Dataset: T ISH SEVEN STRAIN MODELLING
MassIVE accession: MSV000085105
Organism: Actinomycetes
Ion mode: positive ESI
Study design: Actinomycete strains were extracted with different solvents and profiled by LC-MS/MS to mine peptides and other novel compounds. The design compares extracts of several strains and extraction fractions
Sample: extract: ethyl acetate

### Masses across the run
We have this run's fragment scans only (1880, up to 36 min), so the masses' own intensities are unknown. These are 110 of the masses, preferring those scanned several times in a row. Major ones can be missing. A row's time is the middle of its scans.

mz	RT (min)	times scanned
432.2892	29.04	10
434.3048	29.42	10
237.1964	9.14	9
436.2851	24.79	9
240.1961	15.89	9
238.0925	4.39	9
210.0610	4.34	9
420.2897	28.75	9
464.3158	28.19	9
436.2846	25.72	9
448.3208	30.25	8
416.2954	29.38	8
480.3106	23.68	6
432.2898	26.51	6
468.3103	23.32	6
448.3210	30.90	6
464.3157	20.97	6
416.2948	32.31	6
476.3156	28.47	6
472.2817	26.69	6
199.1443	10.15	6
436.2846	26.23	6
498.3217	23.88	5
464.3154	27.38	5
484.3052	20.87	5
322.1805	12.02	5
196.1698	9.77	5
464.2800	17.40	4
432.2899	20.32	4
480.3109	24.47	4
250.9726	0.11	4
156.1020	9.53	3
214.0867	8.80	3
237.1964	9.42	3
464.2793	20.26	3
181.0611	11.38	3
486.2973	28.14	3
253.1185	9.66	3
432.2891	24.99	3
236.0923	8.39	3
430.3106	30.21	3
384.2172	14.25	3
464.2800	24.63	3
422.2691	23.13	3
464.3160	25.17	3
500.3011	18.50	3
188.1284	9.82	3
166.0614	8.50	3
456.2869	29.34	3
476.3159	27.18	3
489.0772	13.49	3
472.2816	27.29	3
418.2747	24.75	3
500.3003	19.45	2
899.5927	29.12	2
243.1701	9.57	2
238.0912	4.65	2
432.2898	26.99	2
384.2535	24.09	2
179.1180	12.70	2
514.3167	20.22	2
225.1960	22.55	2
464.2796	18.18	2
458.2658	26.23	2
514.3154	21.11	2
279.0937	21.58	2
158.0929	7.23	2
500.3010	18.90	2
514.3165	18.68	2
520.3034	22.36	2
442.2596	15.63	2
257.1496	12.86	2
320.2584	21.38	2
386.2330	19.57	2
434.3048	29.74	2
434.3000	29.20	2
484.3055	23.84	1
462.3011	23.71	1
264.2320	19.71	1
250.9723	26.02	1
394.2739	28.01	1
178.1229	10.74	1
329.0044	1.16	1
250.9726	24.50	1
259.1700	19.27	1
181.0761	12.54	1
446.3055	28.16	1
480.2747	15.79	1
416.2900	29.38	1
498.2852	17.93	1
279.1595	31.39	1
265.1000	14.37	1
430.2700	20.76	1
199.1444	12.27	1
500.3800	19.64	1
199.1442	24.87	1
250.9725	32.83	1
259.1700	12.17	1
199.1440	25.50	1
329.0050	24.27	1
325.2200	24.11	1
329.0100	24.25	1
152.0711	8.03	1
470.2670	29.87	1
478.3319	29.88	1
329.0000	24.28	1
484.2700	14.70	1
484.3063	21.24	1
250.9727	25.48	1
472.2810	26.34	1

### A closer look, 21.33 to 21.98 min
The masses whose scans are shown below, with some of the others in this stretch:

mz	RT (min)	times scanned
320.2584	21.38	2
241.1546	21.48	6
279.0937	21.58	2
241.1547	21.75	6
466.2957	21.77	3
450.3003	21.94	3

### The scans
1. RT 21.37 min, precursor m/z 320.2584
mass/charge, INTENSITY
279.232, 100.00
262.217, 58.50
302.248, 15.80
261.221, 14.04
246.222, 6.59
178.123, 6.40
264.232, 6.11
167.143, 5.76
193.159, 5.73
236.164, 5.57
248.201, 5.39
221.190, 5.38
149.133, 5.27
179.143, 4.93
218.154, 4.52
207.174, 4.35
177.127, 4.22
Ion formula C20H34NO2+; adduct and structure open. Confidence 0.99.
Peaks: 149.133 C11H17+ | 167.143 C11H19O+ | 177.127 C12H17O+ | 178.123 C11H16NO+ | 179.143 C12H19O+ | 193.159 C13H21O+ | 207.174 C14H23O+ | 218.154 C14H20NO+ | 221.190 C15H25O+ (loss of C5H9NO) | 236.164 C14H22NO2+ (loss of C6H12) | 246.222 C17H28N+ (loss of C3H6O2) | 248.201 C16H26NO+ (loss of C4H8O) | 261.221 C18H29O+ (loss of C2H5NO) | 262.217 C17H28NO+ (loss of C3H6O) | 264.232 C17H30NO+ (loss of C3H4O) | 279.232 C18H31O2+ (loss of C2H3N) | 302.248 C20H32NO+ (loss of H2O)

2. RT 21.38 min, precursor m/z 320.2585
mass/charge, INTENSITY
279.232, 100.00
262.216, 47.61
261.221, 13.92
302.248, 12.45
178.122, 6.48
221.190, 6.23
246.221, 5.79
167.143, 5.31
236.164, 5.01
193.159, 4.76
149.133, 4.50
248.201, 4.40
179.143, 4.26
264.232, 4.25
Ion formula C20H34NO2+; adduct and structure open. Confidence 0.99.
Peaks: 149.133 C11H17+ | 167.143 C11H19O+ | 178.122 C11H16NO+ | 179.143 C12H19O+ | 193.159 C13H21O+ | 221.190 C15H25O+ (loss of C5H9NO) | 236.164 C14H22NO2+ (loss of C6H12) | 246.221 C17H28N+ (loss of C3H6O2) | 248.201 C16H26NO+ (loss of C4H8O) | 261.221 C18H29O+ (loss of C2H5NO) | 262.216 C17H28NO+ (loss of C3H6O) | 264.232 C17H30NO+ (loss of C3H4O) | 279.232 C18H31O2+ (loss of C2H3N) | 302.248 C20H32NO+ (loss of H2O)

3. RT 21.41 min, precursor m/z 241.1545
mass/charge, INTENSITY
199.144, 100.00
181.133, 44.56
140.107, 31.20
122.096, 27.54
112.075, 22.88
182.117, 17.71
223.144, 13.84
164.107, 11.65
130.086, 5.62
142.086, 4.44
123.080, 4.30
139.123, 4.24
Ion formula C12H21N2O3+; adduct and structure open. Confidence 0.99.
Peaks: 112.075 C6H10NO+ | 122.096 C8H12N+ | 123.080 C8H11O+ | 130.086 C6H12NO2+ | 139.123 C8H15N2+ | 140.107 C8H14NO+ | 142.086 C7H12NO2+ (loss of C5H9NO) | 164.107 C10H14NO+ (loss of C2H7NO2) | 181.133 C10H17N2O+ (loss of C2H4O2) | 182.117 C10H16NO2+ (loss of C2H5NO) | 199.144 C10H19N2O2+ (loss of C2H2O) | 223.144 C12H19N2O2+ (loss of H2O)

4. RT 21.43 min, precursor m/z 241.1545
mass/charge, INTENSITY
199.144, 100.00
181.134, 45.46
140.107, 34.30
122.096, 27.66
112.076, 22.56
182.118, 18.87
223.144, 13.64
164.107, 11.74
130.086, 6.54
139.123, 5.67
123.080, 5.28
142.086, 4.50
Ion formula C12H21N2O3+; adduct and structure open. Confidence 0.99.
Peaks: 112.076 C6H10NO+ | 122.096 C8H12N+ | 123.080 C8H11O+ | 130.086 C6H12NO2+ | 139.123 C8H15N2+ | 140.107 C8H14NO+ | 142.086 C7H12NO2+ (loss of C5H9NO) | 164.107 C10H14NO+ (loss of C2H7NO2) | 181.134 C10H17N2O+ (loss of C2H4O2) | 182.118 C10H16NO2+ (loss of C2H5NO) | 199.144 C10H19N2O2+ (loss of C2H2O) | 223.144 C12H19N2O2+ (loss of H2O)

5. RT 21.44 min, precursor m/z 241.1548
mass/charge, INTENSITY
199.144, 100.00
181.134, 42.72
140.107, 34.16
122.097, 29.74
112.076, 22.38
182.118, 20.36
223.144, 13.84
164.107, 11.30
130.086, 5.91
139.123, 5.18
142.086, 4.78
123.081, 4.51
Ion formula C12H21N2O3+; adduct and structure open. Confidence 0.99.
Peaks: 112.076 C6H10NO+ | 122.097 C8H12N+ | 123.081 C8H11O+ | 130.086 C6H12NO2+ | 139.123 C8H15N2+ | 140.107 C8H14NO+ | 142.086 C7H12NO2+ (loss of C5H9NO) | 164.107 C10H14NO+ (loss of C2H7NO2) | 181.134 C10H17N2O+ (loss of C2H4O2) | 182.118 C10H16NO2+ (loss of C2H5NO) | 199.144 C10H19N2O2+ (loss of C2H2O) | 223.144 C12H19N2O2+ (loss of H2O)

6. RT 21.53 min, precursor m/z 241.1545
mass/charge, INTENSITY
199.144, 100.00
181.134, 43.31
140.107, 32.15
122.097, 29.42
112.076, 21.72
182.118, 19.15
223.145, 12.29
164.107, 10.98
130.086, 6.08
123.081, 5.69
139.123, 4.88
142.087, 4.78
C12H21N2O3+; most likely C12H20N2O3 as [M+H]+. No structure assigned. Confidence 0.84.
Peaks: 112.076 C6H10NO+ | 122.097 C8H12N+ | 123.081 C8H11O+ | 130.086 C6H12NO2+ | 139.123 C8H15N2+ | 140.107 C8H14NO+ | 142.087 C7H12NO2+ (loss of C5H9NO) | 164.107 C10H14NO+ (loss of C2H7NO2) | 181.134 C10H17N2O+ (loss of C2H4O2) | 182.118 C10H16NO2+ (loss of C2H5NO) | 199.144 C10H19N2O2+ (loss of C2H2O) | 223.145 C12H19N2O2+ (loss of H2O)

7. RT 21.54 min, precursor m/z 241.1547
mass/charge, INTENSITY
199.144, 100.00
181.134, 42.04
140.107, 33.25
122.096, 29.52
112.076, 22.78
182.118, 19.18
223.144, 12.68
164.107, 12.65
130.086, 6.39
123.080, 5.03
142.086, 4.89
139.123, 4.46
C12H21N2O3+; most likely C12H20N2O3 as [M+H]+. No structure assigned. Confidence 0.84.
Peaks: 112.076 C6H10NO+ | 122.096 C8H12N+ | 123.080 C8H11O+ | 130.086 C6H12NO2+ | 139.123 C8H15N2+ | 140.107 C8H14NO+ | 142.086 C7H12NO2+ (loss of C5H9NO) | 164.107 C10H14NO+ (loss of C2H7NO2) | 181.134 C10H17N2O+ (loss of C2H4O2) | 182.118 C10H16NO2+ (loss of C2H5NO) | 199.144 C10H19N2O2+ (loss of C2H2O) | 223.144 C12H19N2O2+ (loss of H2O)

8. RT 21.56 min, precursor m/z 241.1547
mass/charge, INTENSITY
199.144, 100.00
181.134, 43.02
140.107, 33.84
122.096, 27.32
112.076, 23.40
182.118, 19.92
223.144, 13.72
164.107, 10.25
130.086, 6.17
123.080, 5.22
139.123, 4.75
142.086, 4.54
C12H21N2O3+; most likely C12H20N2O3 as [M+H]+. No structure assigned. Confidence 0.84.
Peaks: 112.076 C6H10NO+ | 122.096 C8H12N+ | 123.080 C8H11O+ | 130.086 C6H12NO2+ | 139.123 C8H15N2+ | 140.107 C8H14NO+ | 142.086 C7H12NO2+ (loss of C5H9NO) | 164.107 C10H14NO+ (loss of C2H7NO2) | 181.134 C10H17N2O+ (loss of C2H4O2) | 182.118 C10H16NO2+ (loss of C2H5NO) | 199.144 C10H19N2O2+ (loss of C2H2O) | 223.144 C12H19N2O2+ (loss of H2O)

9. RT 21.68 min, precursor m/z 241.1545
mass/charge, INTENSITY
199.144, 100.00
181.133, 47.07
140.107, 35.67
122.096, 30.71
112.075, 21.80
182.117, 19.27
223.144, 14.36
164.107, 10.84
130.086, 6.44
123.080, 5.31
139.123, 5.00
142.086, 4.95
C12H21N2O3+; most likely C12H20N2O3 as [M+H]+. No structure assigned. Confidence 0.84.
Peaks: 112.075 C6H10NO+ | 122.096 C8H12N+ | 123.080 C8H11O+ | 130.086 C6H12NO2+ | 139.123 C8H15N2+ | 140.107 C8H14NO+ | 142.086 C7H12NO2+ (loss of C5H9NO) | 164.107 C10H14NO+ (loss of C2H7NO2) | 181.133 C10H17N2O+ (loss of C2H4O2) | 182.117 C10H16NO2+ (loss of C2H5NO) | 199.144 C10H19N2O2+ (loss of C2H2O) | 223.144 C12H19N2O2+ (loss of H2O)

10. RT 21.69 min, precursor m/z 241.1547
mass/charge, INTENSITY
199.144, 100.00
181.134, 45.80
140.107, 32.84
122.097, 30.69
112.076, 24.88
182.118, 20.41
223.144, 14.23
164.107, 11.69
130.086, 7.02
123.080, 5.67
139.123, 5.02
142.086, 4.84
C12H21N2O3+; most likely C12H20N2O3 as [M+H]+. No structure assigned. Confidence 0.84.
Peaks: 112.076 C6H10NO+ | 122.097 C8H12N+ | 123.080 C8H11O+ | 130.086 C6H12NO2+ | 139.123 C8H15N2+ | 140.107 C8H14NO+ | 142.086 C7H12NO2+ (loss of C5H9NO) | 164.107 C10H14NO+ (loss of C2H7NO2) | 181.134 C10H17N2O+ (loss of C2H4O2) | 182.118 C10H16NO2+ (loss of C2H5NO) | 199.144 C10H19N2O2+ (loss of C2H2O) | 223.144 C12H19N2O2+ (loss of H2O)

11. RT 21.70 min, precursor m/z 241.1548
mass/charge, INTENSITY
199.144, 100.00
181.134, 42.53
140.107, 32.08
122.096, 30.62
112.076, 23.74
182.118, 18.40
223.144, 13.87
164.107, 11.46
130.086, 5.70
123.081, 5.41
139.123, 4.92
C12H21N2O3+; most likely C12H20N2O3 as [M+H]+. No structure assigned. Confidence 0.84.
Peaks: 112.076 C6H10NO+ | 122.096 C8H12N+ | 123.081 C8H11O+ | 130.086 C6H12NO2+ | 139.123 C8H15N2+ | 140.107 C8H14NO+ | 164.107 C10H14NO+ (loss of C2H7NO2) | 181.134 C10H17N2O+ (loss of C2H4O2) | 182.118 C10H16NO2+ (loss of C2H5NO) | 199.144 C10H19N2O2+ (loss of C2H2O) | 223.144 C12H19N2O2+ (loss of H2O)

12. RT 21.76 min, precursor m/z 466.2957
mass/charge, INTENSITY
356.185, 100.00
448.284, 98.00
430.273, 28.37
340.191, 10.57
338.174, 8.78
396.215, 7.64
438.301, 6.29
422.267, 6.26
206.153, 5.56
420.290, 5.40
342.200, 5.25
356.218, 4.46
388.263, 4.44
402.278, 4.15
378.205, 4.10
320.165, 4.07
Ion formula C29H40NO4+; adduct and structure open. Confidence 0.97.
Peaks: 206.153 C13H20NO+ | 320.165 C21H22NO2+ | 338.174 C21H24NO3+ | 340.191 C21H26NO3+ | 356.185 C21H26NO4+ | 378.205 C24H28NO3+ (loss of C5H12O) | 388.263 C27H34NO+ (loss of C2H6O3) | 396.215 C24H30NO4+ (loss of C5H10) | 402.278 C28H36NO+ (loss of CH2O2 + H2O) | 420.290 C28H38NO2+ (loss of CH2O2) | 422.267 C27H36NO3+ (loss of C2H4O) | 430.273 C29H36NO2+ (loss of 2 H2O) | 438.301 C28H40NO3+ (loss of CO) | 448.284 C29H38NO3+ (loss of H2O)

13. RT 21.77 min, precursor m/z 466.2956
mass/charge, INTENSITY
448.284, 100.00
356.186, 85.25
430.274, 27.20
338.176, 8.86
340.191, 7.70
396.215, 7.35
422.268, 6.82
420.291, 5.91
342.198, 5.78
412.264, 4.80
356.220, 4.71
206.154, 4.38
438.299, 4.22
Ion formula C29H40NO4+; adduct and structure open. Confidence 0.97.
Peaks: 206.154 C13H20NO+ | 338.176 C21H24NO3+ | 340.191 C21H26NO3+ | 356.186 C21H26NO4+ | 356.220 C22H30NO3+ | 396.215 C24H30NO4+ (loss of C5H10) | 412.264 C29H34NO+ (loss of 3 H2O) | 420.291 C28H38NO2+ (loss of CH2O2) | 422.268 C27H36NO3+ (loss of C2H4O) | 430.274 C29H36NO2+ (loss of 2 H2O) | 438.299 C28H40NO3+ (loss of CO) | 448.284 C29H38NO3+ (loss of H2O)

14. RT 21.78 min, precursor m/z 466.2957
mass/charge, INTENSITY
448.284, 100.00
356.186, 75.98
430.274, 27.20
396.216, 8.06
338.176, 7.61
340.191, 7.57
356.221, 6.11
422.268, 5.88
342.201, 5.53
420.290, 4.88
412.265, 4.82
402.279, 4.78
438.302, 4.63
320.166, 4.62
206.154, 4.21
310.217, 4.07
Ion formula C29H40NO4+; adduct and structure open. Confidence 0.97.
Peaks: 206.154 C13H20NO+ | 310.217 C21H28NO+ | 320.166 C21H22NO2+ | 338.176 C21H24NO3+ | 340.191 C21H26NO3+ | 356.186 C21H26NO4+ | 356.221 C22H30NO3+ | 396.216 C24H30NO4+ (loss of C5H10) | 402.279 C28H36NO+ (loss of CH2O2 + H2O) | 412.265 C29H34NO+ (loss of 3 H2O) | 420.290 C28H38NO2+ (loss of CH2O2) | 422.268 C27H36NO3+ (loss of C2H4O) | 430.274 C29H36NO2+ (loss of 2 H2O) | 438.302 C28H40NO3+ (loss of CO) | 448.284 C29H38NO3+ (loss of H2O)

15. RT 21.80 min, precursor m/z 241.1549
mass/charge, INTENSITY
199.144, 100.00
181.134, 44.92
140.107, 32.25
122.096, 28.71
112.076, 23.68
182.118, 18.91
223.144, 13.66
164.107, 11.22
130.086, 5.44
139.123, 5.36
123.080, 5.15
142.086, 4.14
Ion formula C12H21N2O3+; adduct and structure open. Confidence 0.99.
Peaks: 112.076 C6H10NO+ | 122.096 C8H12N+ | 123.080 C8H11O+ | 130.086 C6H12NO2+ | 139.123 C8H15N2+ | 140.107 C8H14NO+ | 142.086 C7H12NO2+ (loss of C5H9NO) | 164.107 C10H14NO+ (loss of C2H7NO2) | 181.134 C10H17N2O+ (loss of C2H4O2) | 182.118 C10H16NO2+ (loss of C2H5NO) | 199.144 C10H19N2O2+ (loss of C2H2O) | 223.144 C12H19N2O2+ (loss of H2O)

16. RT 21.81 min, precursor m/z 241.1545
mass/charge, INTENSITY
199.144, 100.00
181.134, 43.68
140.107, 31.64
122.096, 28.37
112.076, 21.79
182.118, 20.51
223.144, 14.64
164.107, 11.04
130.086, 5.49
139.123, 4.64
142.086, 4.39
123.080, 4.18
Ion formula C12H21N2O3+; adduct and structure open. Confidence 0.99.
Peaks: 112.076 C6H10NO+ | 122.096 C8H12N+ | 123.080 C8H11O+ | 130.086 C6H12NO2+ | 139.123 C8H15N2+ | 140.107 C8H14NO+ | 142.086 C7H12NO2+ (loss of C5H9NO) | 164.107 C10H14NO+ (loss of C2H7NO2) | 181.134 C10H17N2O+ (loss of C2H4O2) | 182.118 C10H16NO2+ (loss of C2H5NO) | 199.144 C10H19N2O2+ (loss of C2H2O) | 223.144 C12H19N2O2+ (loss of H2O)

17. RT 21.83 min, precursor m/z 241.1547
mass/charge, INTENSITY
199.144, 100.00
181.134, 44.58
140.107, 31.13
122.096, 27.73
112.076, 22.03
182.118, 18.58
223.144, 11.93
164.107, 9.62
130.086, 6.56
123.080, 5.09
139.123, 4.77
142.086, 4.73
Ion formula C12H21N2O3+; adduct and structure open. Confidence 0.99.
Peaks: 112.076 C6H10NO+ | 122.096 C8H12N+ | 123.080 C8H11O+ | 130.086 C6H12NO2+ | 139.123 C8H15N2+ | 140.107 C8H14NO+ | 142.086 C7H12NO2+ (loss of C5H9NO) | 164.107 C10H14NO+ (loss of C2H7NO2) | 181.134 C10H17N2O+ (loss of C2H4O2) | 182.118 C10H16NO2+ (loss of C2H5NO) | 199.144 C10H19N2O2+ (loss of C2H2O) | 223.144 C12H19N2O2+ (loss of H2O)

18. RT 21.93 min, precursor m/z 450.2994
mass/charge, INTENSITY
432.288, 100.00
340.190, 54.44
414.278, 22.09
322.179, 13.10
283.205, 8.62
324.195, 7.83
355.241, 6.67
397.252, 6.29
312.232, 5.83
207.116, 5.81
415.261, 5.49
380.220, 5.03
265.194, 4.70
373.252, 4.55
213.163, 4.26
Ion formula C29H40NO3+; adduct and structure open. Confidence 0.98.
Peaks: 207.116 C16H15+ | 213.163 C16H21+ | 265.194 C20H25+ | 283.205 C20H27O+ | 312.232 C21H30NO+ | 322.179 C21H24NO2+ | 324.195 C21H26NO2+ | 340.190 C21H26NO3+ | 355.241 C27H31+ | 373.252 C27H33O+ (loss of C2H7NO2) | 380.220 C24H30NO3+ (loss of C5H10) | 397.252 C29H33O+ (loss of 2 H2O + NH3) | 414.278 C29H36NO+ (loss of 2 H2O) | 415.261 C29H35O2+ (loss of H2O + NH3) | 432.288 C29H38NO2+ (loss of H2O)

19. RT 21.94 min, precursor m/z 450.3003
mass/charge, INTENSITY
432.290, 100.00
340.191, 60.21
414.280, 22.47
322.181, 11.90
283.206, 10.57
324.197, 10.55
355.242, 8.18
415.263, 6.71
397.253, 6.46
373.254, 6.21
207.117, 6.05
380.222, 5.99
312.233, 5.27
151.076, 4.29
Ion formula C29H40NO3+; adduct and structure open. Confidence 0.98.
Peaks: 151.076 C9H11O2+ | 207.117 C16H15+ | 283.206 C20H27O+ | 312.233 C21H30NO+ | 322.181 C21H24NO2+ | 324.197 C21H26NO2+ | 340.191 C21H26NO3+ | 355.242 C27H31+ | 373.254 C27H33O+ (loss of C2H7NO2) | 380.222 C24H30NO3+ (loss of C5H10) | 397.253 C29H33O+ (loss of 2 H2O + NH3) | 414.280 C29H36NO+ (loss of 2 H2O) | 415.263 C29H35O2+ (loss of H2O + NH3) | 432.290 C29H38NO2+ (loss of H2O)

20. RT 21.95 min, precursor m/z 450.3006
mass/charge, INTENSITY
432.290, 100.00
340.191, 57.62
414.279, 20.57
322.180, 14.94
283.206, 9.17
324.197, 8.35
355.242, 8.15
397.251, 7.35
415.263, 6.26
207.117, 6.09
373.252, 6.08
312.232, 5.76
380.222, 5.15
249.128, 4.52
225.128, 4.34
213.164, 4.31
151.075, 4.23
Ion formula C29H40NO3+; adduct and structure open. Confidence 0.98.
Peaks: 151.075 C9H11O2+ | 207.117 C16H15+ | 213.164 C16H21+ | 225.128 C16H17O+ | 249.128 C18H17O+ | 283.206 C20H27O+ | 312.232 C21H30NO+ | 322.180 C21H24NO2+ | 324.197 C21H26NO2+ | 340.191 C21H26NO3+ | 355.242 C27H31+ | 373.252 C27H33O+ (loss of C2H7NO2) | 380.222 C24H30NO3+ (loss of C5H10) | 397.251 C29H33O+ (loss of 2 H2O + NH3) | 414.279 C29H36NO+ (loss of 2 H2O) | 415.263 C29H35O2+ (loss of H2O + NH3) | 432.290 C29H38NO2+ (loss of H2O)

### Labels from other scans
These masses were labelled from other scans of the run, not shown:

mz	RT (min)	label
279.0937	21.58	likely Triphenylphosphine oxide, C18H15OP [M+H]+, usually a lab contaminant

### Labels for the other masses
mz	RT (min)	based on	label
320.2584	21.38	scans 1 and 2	C20H34NO2+
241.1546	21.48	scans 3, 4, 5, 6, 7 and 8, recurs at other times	probably C12H20N2O3 [M+H]+ (perhaps background, or a peak's tail)
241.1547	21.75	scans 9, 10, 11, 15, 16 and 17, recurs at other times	probably C12H20N2O3 [M+H]+ (perhaps background, or a peak's tail)
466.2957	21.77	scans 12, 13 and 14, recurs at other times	C29H40NO4+ (perhaps background, or a peak's tail)
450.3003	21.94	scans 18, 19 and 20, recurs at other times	C29H40NO3+ (perhaps background, or a peak's tail)